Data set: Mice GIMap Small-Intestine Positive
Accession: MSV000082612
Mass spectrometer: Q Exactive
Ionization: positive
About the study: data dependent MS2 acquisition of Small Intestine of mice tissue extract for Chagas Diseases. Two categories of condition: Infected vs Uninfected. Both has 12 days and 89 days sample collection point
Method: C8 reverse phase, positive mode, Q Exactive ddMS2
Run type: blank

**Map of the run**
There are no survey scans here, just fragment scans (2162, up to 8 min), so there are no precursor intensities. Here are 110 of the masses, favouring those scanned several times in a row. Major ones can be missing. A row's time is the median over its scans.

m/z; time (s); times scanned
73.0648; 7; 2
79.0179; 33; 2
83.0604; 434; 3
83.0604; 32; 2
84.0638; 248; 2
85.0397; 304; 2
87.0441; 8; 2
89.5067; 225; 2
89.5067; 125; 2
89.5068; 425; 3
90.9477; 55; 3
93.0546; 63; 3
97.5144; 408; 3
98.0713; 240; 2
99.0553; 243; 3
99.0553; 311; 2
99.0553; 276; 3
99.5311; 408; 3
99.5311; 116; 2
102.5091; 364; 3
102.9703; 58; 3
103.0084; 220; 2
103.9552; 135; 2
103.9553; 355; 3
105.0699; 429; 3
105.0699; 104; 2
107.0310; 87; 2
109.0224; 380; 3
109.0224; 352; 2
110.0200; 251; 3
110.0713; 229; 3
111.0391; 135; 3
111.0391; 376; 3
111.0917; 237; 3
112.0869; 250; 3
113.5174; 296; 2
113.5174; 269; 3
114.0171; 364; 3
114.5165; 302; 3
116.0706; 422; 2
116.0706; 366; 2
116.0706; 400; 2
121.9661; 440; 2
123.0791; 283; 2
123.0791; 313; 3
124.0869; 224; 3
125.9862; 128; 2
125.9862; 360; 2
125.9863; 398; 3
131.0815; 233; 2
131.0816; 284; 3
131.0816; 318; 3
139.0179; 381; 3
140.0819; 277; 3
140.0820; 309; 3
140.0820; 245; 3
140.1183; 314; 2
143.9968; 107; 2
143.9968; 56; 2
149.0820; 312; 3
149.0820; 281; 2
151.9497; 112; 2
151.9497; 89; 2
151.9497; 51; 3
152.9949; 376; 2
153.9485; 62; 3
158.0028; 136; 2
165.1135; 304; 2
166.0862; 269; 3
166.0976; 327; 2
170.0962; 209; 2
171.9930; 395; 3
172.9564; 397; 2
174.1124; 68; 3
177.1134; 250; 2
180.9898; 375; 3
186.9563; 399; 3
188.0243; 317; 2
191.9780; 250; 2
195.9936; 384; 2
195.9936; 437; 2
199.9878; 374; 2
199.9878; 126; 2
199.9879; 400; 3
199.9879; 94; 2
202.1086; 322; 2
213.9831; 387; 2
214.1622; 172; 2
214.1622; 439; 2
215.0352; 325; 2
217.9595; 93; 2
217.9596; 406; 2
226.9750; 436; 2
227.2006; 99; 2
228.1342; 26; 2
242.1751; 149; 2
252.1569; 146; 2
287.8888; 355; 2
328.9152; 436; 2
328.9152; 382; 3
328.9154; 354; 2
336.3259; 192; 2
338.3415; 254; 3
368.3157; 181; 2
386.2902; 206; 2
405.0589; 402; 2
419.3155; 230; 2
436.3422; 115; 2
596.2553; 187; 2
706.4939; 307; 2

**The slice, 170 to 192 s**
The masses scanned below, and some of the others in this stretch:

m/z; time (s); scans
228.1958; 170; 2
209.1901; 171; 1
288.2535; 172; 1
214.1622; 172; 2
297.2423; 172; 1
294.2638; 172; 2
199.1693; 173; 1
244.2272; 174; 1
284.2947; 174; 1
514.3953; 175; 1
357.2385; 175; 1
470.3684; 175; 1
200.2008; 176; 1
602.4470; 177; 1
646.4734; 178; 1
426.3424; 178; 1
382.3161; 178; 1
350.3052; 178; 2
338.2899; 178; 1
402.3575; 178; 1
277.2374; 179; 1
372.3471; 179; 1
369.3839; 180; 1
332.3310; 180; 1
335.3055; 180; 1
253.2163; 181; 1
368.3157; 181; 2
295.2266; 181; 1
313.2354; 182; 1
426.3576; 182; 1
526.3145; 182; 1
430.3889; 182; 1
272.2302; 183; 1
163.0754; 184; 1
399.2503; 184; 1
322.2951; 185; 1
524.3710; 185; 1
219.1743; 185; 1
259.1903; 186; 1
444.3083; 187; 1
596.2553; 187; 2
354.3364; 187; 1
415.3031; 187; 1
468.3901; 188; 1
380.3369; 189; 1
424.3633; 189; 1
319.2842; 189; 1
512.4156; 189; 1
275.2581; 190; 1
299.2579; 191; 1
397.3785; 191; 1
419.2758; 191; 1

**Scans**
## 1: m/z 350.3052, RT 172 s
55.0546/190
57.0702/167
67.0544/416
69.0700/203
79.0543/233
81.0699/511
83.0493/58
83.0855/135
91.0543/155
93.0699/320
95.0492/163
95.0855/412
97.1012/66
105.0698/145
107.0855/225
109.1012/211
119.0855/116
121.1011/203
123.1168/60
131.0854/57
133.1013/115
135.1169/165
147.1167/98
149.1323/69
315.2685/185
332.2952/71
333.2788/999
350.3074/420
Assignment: The ion is C22H40NO2+. Confidence 1.00.
Peaks:
- 350.3074 C22H40NO2+ precursor
- 333.2788 C22H37O2+
- 332.2952 C22H38NO+
- 315.2685 C22H35O+
- 149.1323 C11H17+
- 147.1167 C11H15+
- 135.1169 C10H15+
- 133.1013 C10H13+
- 131.0854 C10H11+
- 123.1168 C9H15+
- 121.1011 C9H13+
- 119.0855 C9H11+
- 109.1012 C8H13+
- 107.0855 C8H11+
- 105.0698 C8H9+
- 97.1012 C7H13+
- 95.0855 C7H11+
- 95.0492 C6H7O+
- 93.0699 C7H9+
- 91.0543 C7H7+
- 83.0855 C6H11+
- 83.0493 C5H7O+
- 81.0699 C6H9+
- 79.0543 C6H7+
- 69.0700 C5H9+
- 67.0544 C5H7+
- 57.0702 C4H9+
- 55.0546 C4H7+

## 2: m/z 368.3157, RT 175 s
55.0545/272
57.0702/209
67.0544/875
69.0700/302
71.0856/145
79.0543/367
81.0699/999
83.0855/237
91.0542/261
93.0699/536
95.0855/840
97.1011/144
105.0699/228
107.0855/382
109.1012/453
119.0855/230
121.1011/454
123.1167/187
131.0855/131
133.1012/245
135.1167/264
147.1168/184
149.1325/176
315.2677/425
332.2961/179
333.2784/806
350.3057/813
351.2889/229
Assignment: The ion is C22H42NO3+. Confidence 0.99.
Peaks:
- 351.2889 C22H39O3+
- 350.3057 C22H40NO2+
- 333.2784 C22H37O2+
- 315.2677 C22H35O+
- 149.1325 C11H17+
- 147.1168 C11H15+
- 135.1167 C10H15+
- 133.1012 C10H13+
- 131.0855 C10H11+
- 123.1167 C9H15+
- 121.1011 C9H13+
- 119.0855 C9H11+
- 109.1012 C8H13+
- 107.0855 C8H11+
- 105.0699 C8H9+
- 97.1011 C7H13+
- 95.0855 C7H11+
- 93.0699 C7H9+
- 91.0542 C7H7+
- 83.0855 C6H11+
- 81.0699 C6H9+
- 79.0543 C6H7+
- 71.0856 C5H11+
- 69.0700 C5H9+
- 67.0544 C5H7+
- 57.0702 C4H9+
- 55.0545 C4H7+

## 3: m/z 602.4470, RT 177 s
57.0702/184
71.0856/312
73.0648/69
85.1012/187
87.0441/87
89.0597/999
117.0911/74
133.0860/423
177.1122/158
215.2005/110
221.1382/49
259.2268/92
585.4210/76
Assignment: [M+NH4]+ of C29H60O11; best candidate, uncertain: CCCCCCCCCOCCOCCOCCOCCOCCOCCOCCOCCOCCOCCO. Confidence 0.60. Class: Organooxygen compounds.
Candidates for C29H60O11 [M+NH4]+, with the chance of each:
- 60% CCCCCCCCCOCCOCCOCCOCCOCCOCCOCCOCCOCCOCCO
- 40% not listed
Peaks:
- 585.4210 C29H61O11+
- 259.2268 C15H31O3+
- 221.1382 C10H21O5+
- 215.2005 C13H27O2+
- 177.1122 C8H17O4+
- 133.0860 C6H13O3+
- 117.0911 C6H13O2+
- 89.0597 C4H9O2+
- 87.0441 C4H7O2+
- 85.1012 C6H13+
- 73.0648 C4H9O+
- 71.0856 C5H11+
- 57.0702 C4H9+

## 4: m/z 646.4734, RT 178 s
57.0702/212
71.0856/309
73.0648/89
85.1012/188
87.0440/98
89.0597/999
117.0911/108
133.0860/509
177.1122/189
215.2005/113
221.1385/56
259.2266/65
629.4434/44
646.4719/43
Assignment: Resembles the [M+NH4]+ spectrum of Polidocanol (CCCCCCCCCCCCOCCOCCOCCOCCOCCOCCOCCOCCOCCO, m/z 600.4681); the precursor differs by +CH2O2. That gives C31H64O12 ([M+NH4]+). Treat the relationship as a lead only.
Peaks:
- 646.4719 C31H68NO12+ precursor
- 259.2266 C15H31O3+
- 221.1385 C10H21O5+
- 215.2005 C13H27O2+
- 177.1122 C8H17O4+
- 133.0860 C6H13O3+
- 117.0911 C6H13O2+
- 89.0597 C4H9O2+
- 87.0440 C4H7O2+
- 85.1012 C6H13+
- 73.0648 C4H9O+
- 71.0856 C5H11+
- 57.0702 C4H9+

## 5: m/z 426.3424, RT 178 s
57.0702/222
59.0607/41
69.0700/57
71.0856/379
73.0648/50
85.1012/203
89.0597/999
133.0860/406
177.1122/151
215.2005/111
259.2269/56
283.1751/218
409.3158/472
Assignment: [M+NH4]+ of C21H44O7; best candidate, uncertain: CCCCCCCCCOCCOCCOCCOCCOCCOCCO. Confidence 0.63. Class: Organooxygen compounds.
Candidates for C21H44O7 [M+NH4]+, with the chance of each:
- 63% CCCCCCCCCOCCOCCOCCOCCOCCOCCO
- 37% not listed
Peaks:
- 409.3158 C21H45O7+
- 283.1751 C12H27O7+
- 215.2005 C13H27O2+
- 177.1122 C8H17O4+
- 133.0860 C6H13O3+
- 89.0597 C4H9O2+
- 85.1012 C6H13+
- 73.0648 C4H9O+
- 71.0856 C5H11+
- 69.0700 C5H9+
- 57.0702 C4H9+

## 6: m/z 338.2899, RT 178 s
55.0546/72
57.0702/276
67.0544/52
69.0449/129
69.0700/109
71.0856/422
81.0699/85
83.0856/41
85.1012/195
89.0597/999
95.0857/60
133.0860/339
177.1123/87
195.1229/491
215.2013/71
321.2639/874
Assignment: Ion C17H40NO5+, likely [M+NH4]+ of C17H36O5; structure open. Confidence 0.96. Class: Organooxygen compounds.
Candidates for C17H36O5 [M+NH4]+, with the chance of each:
- 29% 2-[2-[2-(2-nonoxyethoxy)ethoxy]ethoxy]ethanol, CCCCCCCCCOCCOCCOCCOCCO
- 18% 2-[2-[2-[2-(7-methyloctoxy)ethoxy]ethoxy]ethoxy]ethanol, CC(C)CCCCCCOCCOCCOCCOCCO
- 9% 2-[2-[2-[2-(6-methyloctoxy)ethoxy]ethoxy]ethoxy]ethanol, CCC(C)CCCCCOCCOCCOCCOCCO
- 44% not listed
Peaks:
- 321.2639 C17H37O5+
- 195.1229 C8H19O5+
- 95.0857 C7H11+
- 85.1012 C6H13+
- 83.0856 C6H11+
- 81.0699 C6H9+
- 71.0856 C5H11+
- 69.0700 C5H9+
- 67.0544 C5H7+
- 57.0702 C4H9+
- 55.0546 C4H7+

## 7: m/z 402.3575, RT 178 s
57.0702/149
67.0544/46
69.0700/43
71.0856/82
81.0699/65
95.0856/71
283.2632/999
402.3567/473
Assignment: The ion is C23H48NO4+. Confidence 0.99.
Peaks:
- 402.3567 C23H48NO4+ precursor
- 283.2632 C18H35O2+
- 95.0856 C7H11+
- 81.0699 C6H9+
- 71.0856 C5H11+
- 69.0700 C5H9+
- 67.0544 C5H7+
- 57.0702 C4H9+

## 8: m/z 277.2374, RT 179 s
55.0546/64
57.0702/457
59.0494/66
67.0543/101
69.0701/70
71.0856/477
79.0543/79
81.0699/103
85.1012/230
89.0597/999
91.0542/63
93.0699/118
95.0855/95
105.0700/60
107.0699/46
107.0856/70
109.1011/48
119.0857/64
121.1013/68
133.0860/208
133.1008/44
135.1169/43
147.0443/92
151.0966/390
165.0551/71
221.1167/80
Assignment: [M+H]+ of C15H32O4; best candidate, uncertain: 2-[2-(2-nonoxyethoxy)ethoxy]ethanol, CCCCCCCCCOCCOCCOCCO. Confidence 0.55. Class: Organooxygen compounds.
Candidates for C15H32O4 [M+H]+, with the chance of each:
- 55% 2-[2-(2-nonoxyethoxy)ethoxy]ethanol, CCCCCCCCCOCCOCCOCCO
- 45% not listed
Peaks:
- 151.0966 C6H15O4+
- 135.1169 C10H15+
- 133.1008 C10H13+
- 121.1013 C9H13+
- 119.0857 C9H11+
- 109.1011 C8H13+
- 107.0856 C8H11+
- 107.0699 C4H11O3+
- 105.0700 C8H9+
- 95.0855 C7H11+
- 93.0699 C7H9+
- 91.0542 C7H7+
- 85.1012 C6H13+
- 81.0699 C6H9+
- 79.0543 C6H7+
- 71.0856 C5H11+
- 69.0701 C5H9+
- 67.0543 C5H7+
- 59.0494 C3H7O+
- 57.0702 C4H9+
- 55.0546 C4H7+

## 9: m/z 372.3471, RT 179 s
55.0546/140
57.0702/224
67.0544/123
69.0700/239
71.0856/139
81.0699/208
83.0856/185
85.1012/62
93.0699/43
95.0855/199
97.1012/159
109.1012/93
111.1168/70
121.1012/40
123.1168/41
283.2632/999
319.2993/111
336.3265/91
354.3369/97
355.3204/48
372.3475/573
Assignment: The ion is C22H46NO3+. Confidence 0.99.
Peaks:
- 372.3475 C22H46NO3+ precursor
- 355.3204 C22H43O3+
- 354.3369 C22H44NO2+
- 336.3265 C22H42NO+
- 319.2993 C22H39O+
- 283.2632 C18H35O2+
- 123.1168 C9H15+
- 121.1012 C9H13+
- 111.1168 C8H15+
- 109.1012 C8H13+
- 97.1012 C7H13+
- 95.0855 C7H11+
- 93.0699 C7H9+
- 85.1012 C6H13+
- 83.0856 C6H11+
- 81.0699 C6H9+
- 71.0856 C5H11+
- 69.0700 C5H9+
- 67.0544 C5H7+
- 57.0702 C4H9+
- 55.0546 C4H7+

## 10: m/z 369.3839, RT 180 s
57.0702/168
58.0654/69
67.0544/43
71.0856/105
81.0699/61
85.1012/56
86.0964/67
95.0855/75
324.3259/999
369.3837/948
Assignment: Likely Stearamidopropyl dimethylamine, CCCCCCCCCCCCCCCCCC(=O)NCCCN(C)C or a close isomer (C23H48N2O, [M+H]+). Confidence 0.72. Class: Fatty Acyls.
Peaks:
- 369.3837 C23H49N2O+ precursor
- 324.3259 C21H42NO+
- 95.0855 C7H11+
- 86.0964 C5H12N+
- 85.1012 C6H13+
- 81.0699 C6H9+
- 71.0856 C5H11+
- 67.0544 C5H7+
- 58.0654 C3H8N+
- 57.0702 C4H9+

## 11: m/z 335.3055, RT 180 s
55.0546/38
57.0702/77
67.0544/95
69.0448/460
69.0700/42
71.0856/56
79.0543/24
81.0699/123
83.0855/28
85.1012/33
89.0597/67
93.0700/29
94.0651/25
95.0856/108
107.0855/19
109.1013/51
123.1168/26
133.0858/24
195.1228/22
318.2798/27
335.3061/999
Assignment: The ion is C21H39N2O+. Confidence 0.99.
Peaks:
- 335.3061 C21H39N2O+ precursor
- 318.2798 C21H36NO+
- 123.1168 C9H15+
- 109.1013 C8H13+
- 107.0855 C8H11+
- 95.0856 C7H11+
- 94.0651 C6H8N+
- 93.0700 C7H9+
- 85.1012 C6H13+
- 83.0855 C6H11+
- 81.0699 C6H9+
- 79.0543 C6H7+
- 71.0856 C5H11+
- 69.0700 C5H9+
- 69.0448 C3H5N2+
- 67.0544 C5H7+
- 57.0702 C4H9+
- 55.0546 C4H7+

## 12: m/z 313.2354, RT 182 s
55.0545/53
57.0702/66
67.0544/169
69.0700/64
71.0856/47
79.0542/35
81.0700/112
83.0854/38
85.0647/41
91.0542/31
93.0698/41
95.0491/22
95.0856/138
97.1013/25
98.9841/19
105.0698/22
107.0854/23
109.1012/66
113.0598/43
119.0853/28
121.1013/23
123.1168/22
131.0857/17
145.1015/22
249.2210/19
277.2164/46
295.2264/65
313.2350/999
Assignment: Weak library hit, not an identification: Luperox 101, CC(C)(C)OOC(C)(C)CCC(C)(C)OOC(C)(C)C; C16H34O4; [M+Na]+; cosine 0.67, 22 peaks. No confident formula. Low-mass fragments fit 123.1168 C9H15+, 113.0598 C6H9O2+, 109.1012 C8H13+, 107.0854 C8H11+, 105.0698 C8H9+, 97.1013 C7H13+, 95.0856 C7H11+, 95.0491 C6H7O+, 93.0698 C7H9+, 91.0542 C7H7+, 85.0647 C5H9O+, 83.0854 C6H11+, 81.0700 C6H9+, 79.0542 C6H7+, 71.0856 C5H11+, 69.0700 C5H9+, 67.0544 C5H7+, 57.0702 C4H9+, 55.0545 C4H7+. Commonly read as 91.0542 (benzyl or tropylium), though other structures fit.

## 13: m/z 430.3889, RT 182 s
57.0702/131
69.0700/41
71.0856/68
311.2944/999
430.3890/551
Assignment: The ion is C25H52NO4+. Confidence 0.93. Class: Fatty Acyls.
Peaks:
- 430.3890 C25H52NO4+ precursor
- 311.2944 C20H39O2+
- 71.0856 C5H11+
- 69.0700 C5H9+
- 57.0702 C4H9+

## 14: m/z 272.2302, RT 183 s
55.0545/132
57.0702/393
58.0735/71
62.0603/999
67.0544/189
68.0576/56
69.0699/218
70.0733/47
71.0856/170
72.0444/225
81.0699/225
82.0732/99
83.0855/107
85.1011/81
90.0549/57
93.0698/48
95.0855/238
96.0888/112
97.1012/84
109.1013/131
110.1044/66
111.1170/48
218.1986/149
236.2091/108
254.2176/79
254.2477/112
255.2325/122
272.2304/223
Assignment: The ion is C16H31O3+. What was isolated is the M+1 isotope of that ion.

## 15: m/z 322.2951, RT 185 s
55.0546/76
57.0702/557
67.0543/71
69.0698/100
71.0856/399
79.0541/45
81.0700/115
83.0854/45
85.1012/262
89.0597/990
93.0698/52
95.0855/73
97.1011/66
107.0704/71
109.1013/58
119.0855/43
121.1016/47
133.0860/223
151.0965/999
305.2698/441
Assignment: Likely 2-[2-(2-undecoxyethoxy)ethoxy]ethanol, CCCCCCCCCCCOCCOCCOCCO or a close isomer (C17H36O4, [M+NH4]+). Confidence 0.71. Class: Organooxygen compounds.
Peaks:
- 151.0965 C6H15O4+
- 121.1016 C9H13+
- 119.0855 C9H11+
- 109.1013 C8H13+
- 107.0704 C4H11O3+
- 97.1011 C7H13+
- 95.0855 C7H11+
- 93.0698 C7H9+
- 85.1012 C6H13+
- 83.0854 C6H11+
- 81.0700 C6H9+
- 79.0541 C6H7+
- 71.0856 C5H11+
- 69.0698 C5H9+
- 67.0543 C5H7+
- 57.0702 C4H9+
- 55.0546 C4H7+

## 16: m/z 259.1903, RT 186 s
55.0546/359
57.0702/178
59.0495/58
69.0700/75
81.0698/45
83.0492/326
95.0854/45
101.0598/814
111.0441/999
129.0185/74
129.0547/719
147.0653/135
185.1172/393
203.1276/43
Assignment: Likely Mono(2-ethylhexyl) adipate, CCCCC(CC)COC(=O)CCCCC(=O)O or a close isomer (C14H26O4, [M+H]+). Confidence 0.79. Class: Fatty Acyls.
Candidates for C14H26O4 [M+H]+, with the chance of each:
- 39% Mono(2-ethylhexyl) adipate, CCCCC(CC)COC(=O)CCCCC(=O)O
- 4% Diisobutyl adipate, CC(C)COC(=O)CCCCC(=O)OCC(C)C
- 57% not listed
Peaks:
- 203.1276 C10H19O4+
- 185.1172 C10H17O3+
- 147.0653 C6H11O4+
- 129.0547 C6H9O3+
- 111.0441 C6H7O2+
- 101.0598 C5H9O2+
- 95.0854 C7H11+
- 83.0492 C5H7O+
- 81.0698 C6H9+
- 69.0700 C5H9+
- 59.0495 C3H7O+
- 57.0702 C4H9+
- 55.0546 C4H7+

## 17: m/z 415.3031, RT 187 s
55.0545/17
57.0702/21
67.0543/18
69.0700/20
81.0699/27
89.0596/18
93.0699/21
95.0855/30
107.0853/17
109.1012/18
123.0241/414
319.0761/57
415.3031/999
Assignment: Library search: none. No confident formula. Low-mass fragments fit 95.0855 C7H11+, 93.0699 C7H9+, 81.0699 C6H9+, 57.0702 C4H9+.

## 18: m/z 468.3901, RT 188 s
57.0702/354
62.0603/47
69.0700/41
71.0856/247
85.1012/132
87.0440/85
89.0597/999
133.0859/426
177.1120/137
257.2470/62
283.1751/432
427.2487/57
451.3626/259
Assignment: [M+NH4]+ of C24H50O7; a weak lead is Hexaethylene glycol monododecyl ether, CCCCCCCCCCCCOCCOCCOCCOCCOCCOCCO or something close to it. Confidence 0.56. Class: Organooxygen compounds.
Peaks:
- 451.3626 C24H51O7+
- 283.1751 C12H27O7+
- 257.2470 C16H33O2+
- 87.0440 C4H7O2+
- 85.1012 C6H13+
- 71.0856 C5H11+
- 69.0700 C5H9+
- 57.0702 C4H9+

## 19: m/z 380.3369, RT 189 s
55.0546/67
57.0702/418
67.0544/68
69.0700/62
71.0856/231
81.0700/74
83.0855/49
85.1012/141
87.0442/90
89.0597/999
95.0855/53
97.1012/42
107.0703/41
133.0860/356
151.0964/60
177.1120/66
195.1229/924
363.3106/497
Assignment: Likely 3,6,9,12-Tetraoxatetracosan-1-ol, CCCCCCCCCCCCOCCOCCOCCOCCO or a close isomer (C20H42O5, [M+NH4]+). Confidence 0.76. Class: Organooxygen compounds.
Peaks:
- 363.3106 C20H43O5+
- 195.1229 C8H19O5+
- 151.0964 C6H15O4+
- 107.0703 C4H11O3+
- 97.1012 C7H13+
- 95.0855 C7H11+
- 87.0442 C4H7O2+
- 85.1012 C6H13+
- 83.0855 C6H11+
- 81.0700 C6H9+
- 71.0856 C5H11+
- 69.0700 C5H9+
- 67.0544 C5H7+
- 57.0702 C4H9+
- 55.0546 C4H7+

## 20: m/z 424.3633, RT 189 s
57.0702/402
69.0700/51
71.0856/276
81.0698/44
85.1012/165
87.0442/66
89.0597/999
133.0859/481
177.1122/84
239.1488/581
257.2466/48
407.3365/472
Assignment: Likely Laureth-5, CCCCCCCCCCCCOCCOCCOCCOCCOCCO or a close isomer (C22H46O6, [M+NH4]+). Confidence 0.79. Class: Organooxygen compounds.
Peaks:
- 407.3365 C22H47O6+
- 239.1488 C10H23O6+
- 87.0442 C4H7O2+
- 85.1012 C6H13+
- 81.0698 C6H9+
- 71.0856 C5H11+
- 69.0700 C5H9+
- 57.0702 C4H9+

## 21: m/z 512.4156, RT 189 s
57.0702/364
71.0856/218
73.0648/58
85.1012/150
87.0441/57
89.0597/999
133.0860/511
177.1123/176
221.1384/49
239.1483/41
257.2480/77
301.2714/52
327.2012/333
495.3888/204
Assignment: [M+NH4]+ of C26H54O8; a weak lead is Dodecylheptaglycol, CCCCCCCCCCCCOCCOCCOCCOCCOCCOCCOCCO or something close to it. Confidence 0.61. Class: Organooxygen compounds.
Peaks:
- 495.3888 C26H55O8+
- 327.2012 C14H31O8+
- 257.2480 C16H33O2+
- 239.1483 C10H23O6+
- 221.1384 C10H21O5+
- 177.1123 C8H17O4+
- 133.0860 C6H13O3+
- 89.0597 C4H9O2+
- 87.0441 C4H7O2+
- 85.1012 C6H13+
- 73.0648 C4H9O+
- 71.0856 C5H11+
- 57.0702 C4H9+

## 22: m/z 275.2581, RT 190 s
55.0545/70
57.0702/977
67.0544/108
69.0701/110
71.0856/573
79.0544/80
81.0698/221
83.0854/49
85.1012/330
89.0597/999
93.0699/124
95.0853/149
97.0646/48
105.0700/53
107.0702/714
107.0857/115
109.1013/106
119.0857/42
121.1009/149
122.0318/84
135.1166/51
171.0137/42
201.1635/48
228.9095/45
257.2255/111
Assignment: Likely 2-(2-dodecoxyethoxy)ethanol, CCCCCCCCCCCCOCCOCCO or a close isomer (C16H34O3, [M+H]+). Confidence 0.73. Class: Organooxygen compounds.
Peaks:
- 135.1166 C10H15+
- 121.1009 C9H13+
- 109.1013 C8H13+
- 107.0857 C8H11+
- 107.0702 C4H11O3+
- 97.0646 C6H9O+
- 95.0853 C7H11+
- 93.0699 C7H9+
- 85.1012 C6H13+
- 83.0854 C6H11+
- 81.0698 C6H9+
- 79.0544 C6H7+
- 71.0856 C5H11+
- 69.0701 C5H9+
- 67.0544 C5H7+
- 57.0702 C4H9+
- 55.0545 C4H7+

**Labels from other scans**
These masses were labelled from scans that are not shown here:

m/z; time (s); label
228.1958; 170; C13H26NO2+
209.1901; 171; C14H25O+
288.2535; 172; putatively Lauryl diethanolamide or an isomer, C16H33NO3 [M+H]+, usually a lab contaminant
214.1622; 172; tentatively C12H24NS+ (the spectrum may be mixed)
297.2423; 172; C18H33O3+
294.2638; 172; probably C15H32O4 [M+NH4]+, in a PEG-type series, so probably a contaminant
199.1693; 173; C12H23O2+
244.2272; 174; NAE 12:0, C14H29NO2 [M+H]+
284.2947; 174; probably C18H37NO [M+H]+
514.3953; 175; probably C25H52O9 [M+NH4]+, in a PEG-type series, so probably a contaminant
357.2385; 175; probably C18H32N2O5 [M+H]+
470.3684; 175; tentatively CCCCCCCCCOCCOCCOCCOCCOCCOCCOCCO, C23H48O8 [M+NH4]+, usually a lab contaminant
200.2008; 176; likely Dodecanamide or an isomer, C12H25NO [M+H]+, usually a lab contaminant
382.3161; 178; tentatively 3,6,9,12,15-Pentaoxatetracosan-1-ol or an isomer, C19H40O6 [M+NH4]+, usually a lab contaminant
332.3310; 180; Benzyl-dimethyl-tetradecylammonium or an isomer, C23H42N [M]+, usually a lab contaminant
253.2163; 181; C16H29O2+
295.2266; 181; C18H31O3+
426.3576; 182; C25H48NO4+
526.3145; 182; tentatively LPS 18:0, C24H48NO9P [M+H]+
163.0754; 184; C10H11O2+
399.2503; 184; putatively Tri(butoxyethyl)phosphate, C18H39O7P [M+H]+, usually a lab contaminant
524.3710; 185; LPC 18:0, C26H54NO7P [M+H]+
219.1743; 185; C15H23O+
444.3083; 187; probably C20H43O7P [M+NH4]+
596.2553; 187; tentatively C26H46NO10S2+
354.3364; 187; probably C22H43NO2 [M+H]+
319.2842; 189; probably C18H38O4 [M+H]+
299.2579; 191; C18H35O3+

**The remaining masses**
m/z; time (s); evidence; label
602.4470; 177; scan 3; tentatively CCCCCCCCCOCCOCCOCCOCCOCCOCCOCCOCCOCCOCCO, C29H60O11 [M+NH4]+, usually a lab contaminant
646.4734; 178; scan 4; probably C31H64O12 [M+NH4]+, in a PEG-type series, so probably a contaminant
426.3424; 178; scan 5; tentatively CCCCCCCCCOCCOCCOCCOCCOCCOCCO, C21H44O7 [M+NH4]+, usually a lab contaminant
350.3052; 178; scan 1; C22H40NO2+
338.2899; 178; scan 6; probably C17H36O5 [M+NH4]+, in a PEG-type series, so probably a contaminant
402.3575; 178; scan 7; C23H48NO4+
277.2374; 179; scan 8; tentatively 2-[2-(2-nonoxyethoxy)ethoxy]ethanol, C15H32O4 [M+H]+, usually a lab contaminant
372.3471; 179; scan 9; C22H46NO3+
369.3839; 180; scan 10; likely Stearamidopropyl dimethylamine or an isomer, C23H48N2O [M+H]+, usually a lab contaminant
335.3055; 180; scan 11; C21H39N2O+
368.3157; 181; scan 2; C22H42NO3+
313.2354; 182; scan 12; unlabelled
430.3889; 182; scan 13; C25H52NO4+
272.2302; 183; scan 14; perhaps an isotope peak of C16H31O3+
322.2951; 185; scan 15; likely 2-[2-(2-undecoxyethoxy)ethoxy]ethanol or an isomer, C17H36O4 [M+NH4]+, usually a lab contaminant
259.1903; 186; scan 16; likely Mono(2-ethylhexyl) adipate or an isomer, C14H26O4 [M+H]+, usually a lab contaminant
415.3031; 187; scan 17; unlabelled
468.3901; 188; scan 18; tentatively Hexaethylene glycol monododecyl ether or an isomer, C24H50O7 [M+NH4]+, usually a lab contaminant
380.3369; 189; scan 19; likely 3,6,9,12-Tetraoxatetracosan-1-ol or an isomer, C20H42O5 [M+NH4]+, usually a lab contaminant
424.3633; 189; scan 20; likely Laureth-5 or an isomer, C22H46O6 [M+NH4]+, usually a lab contaminant
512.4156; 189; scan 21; tentatively Dodecylheptaglycol or an isomer, C26H54O8 [M+NH4]+, usually a lab contaminant
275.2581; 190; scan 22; likely 2-(2-dodecoxyethoxy)ethanol or an isomer, C16H34O3 [M+H]+, usually a lab contaminant
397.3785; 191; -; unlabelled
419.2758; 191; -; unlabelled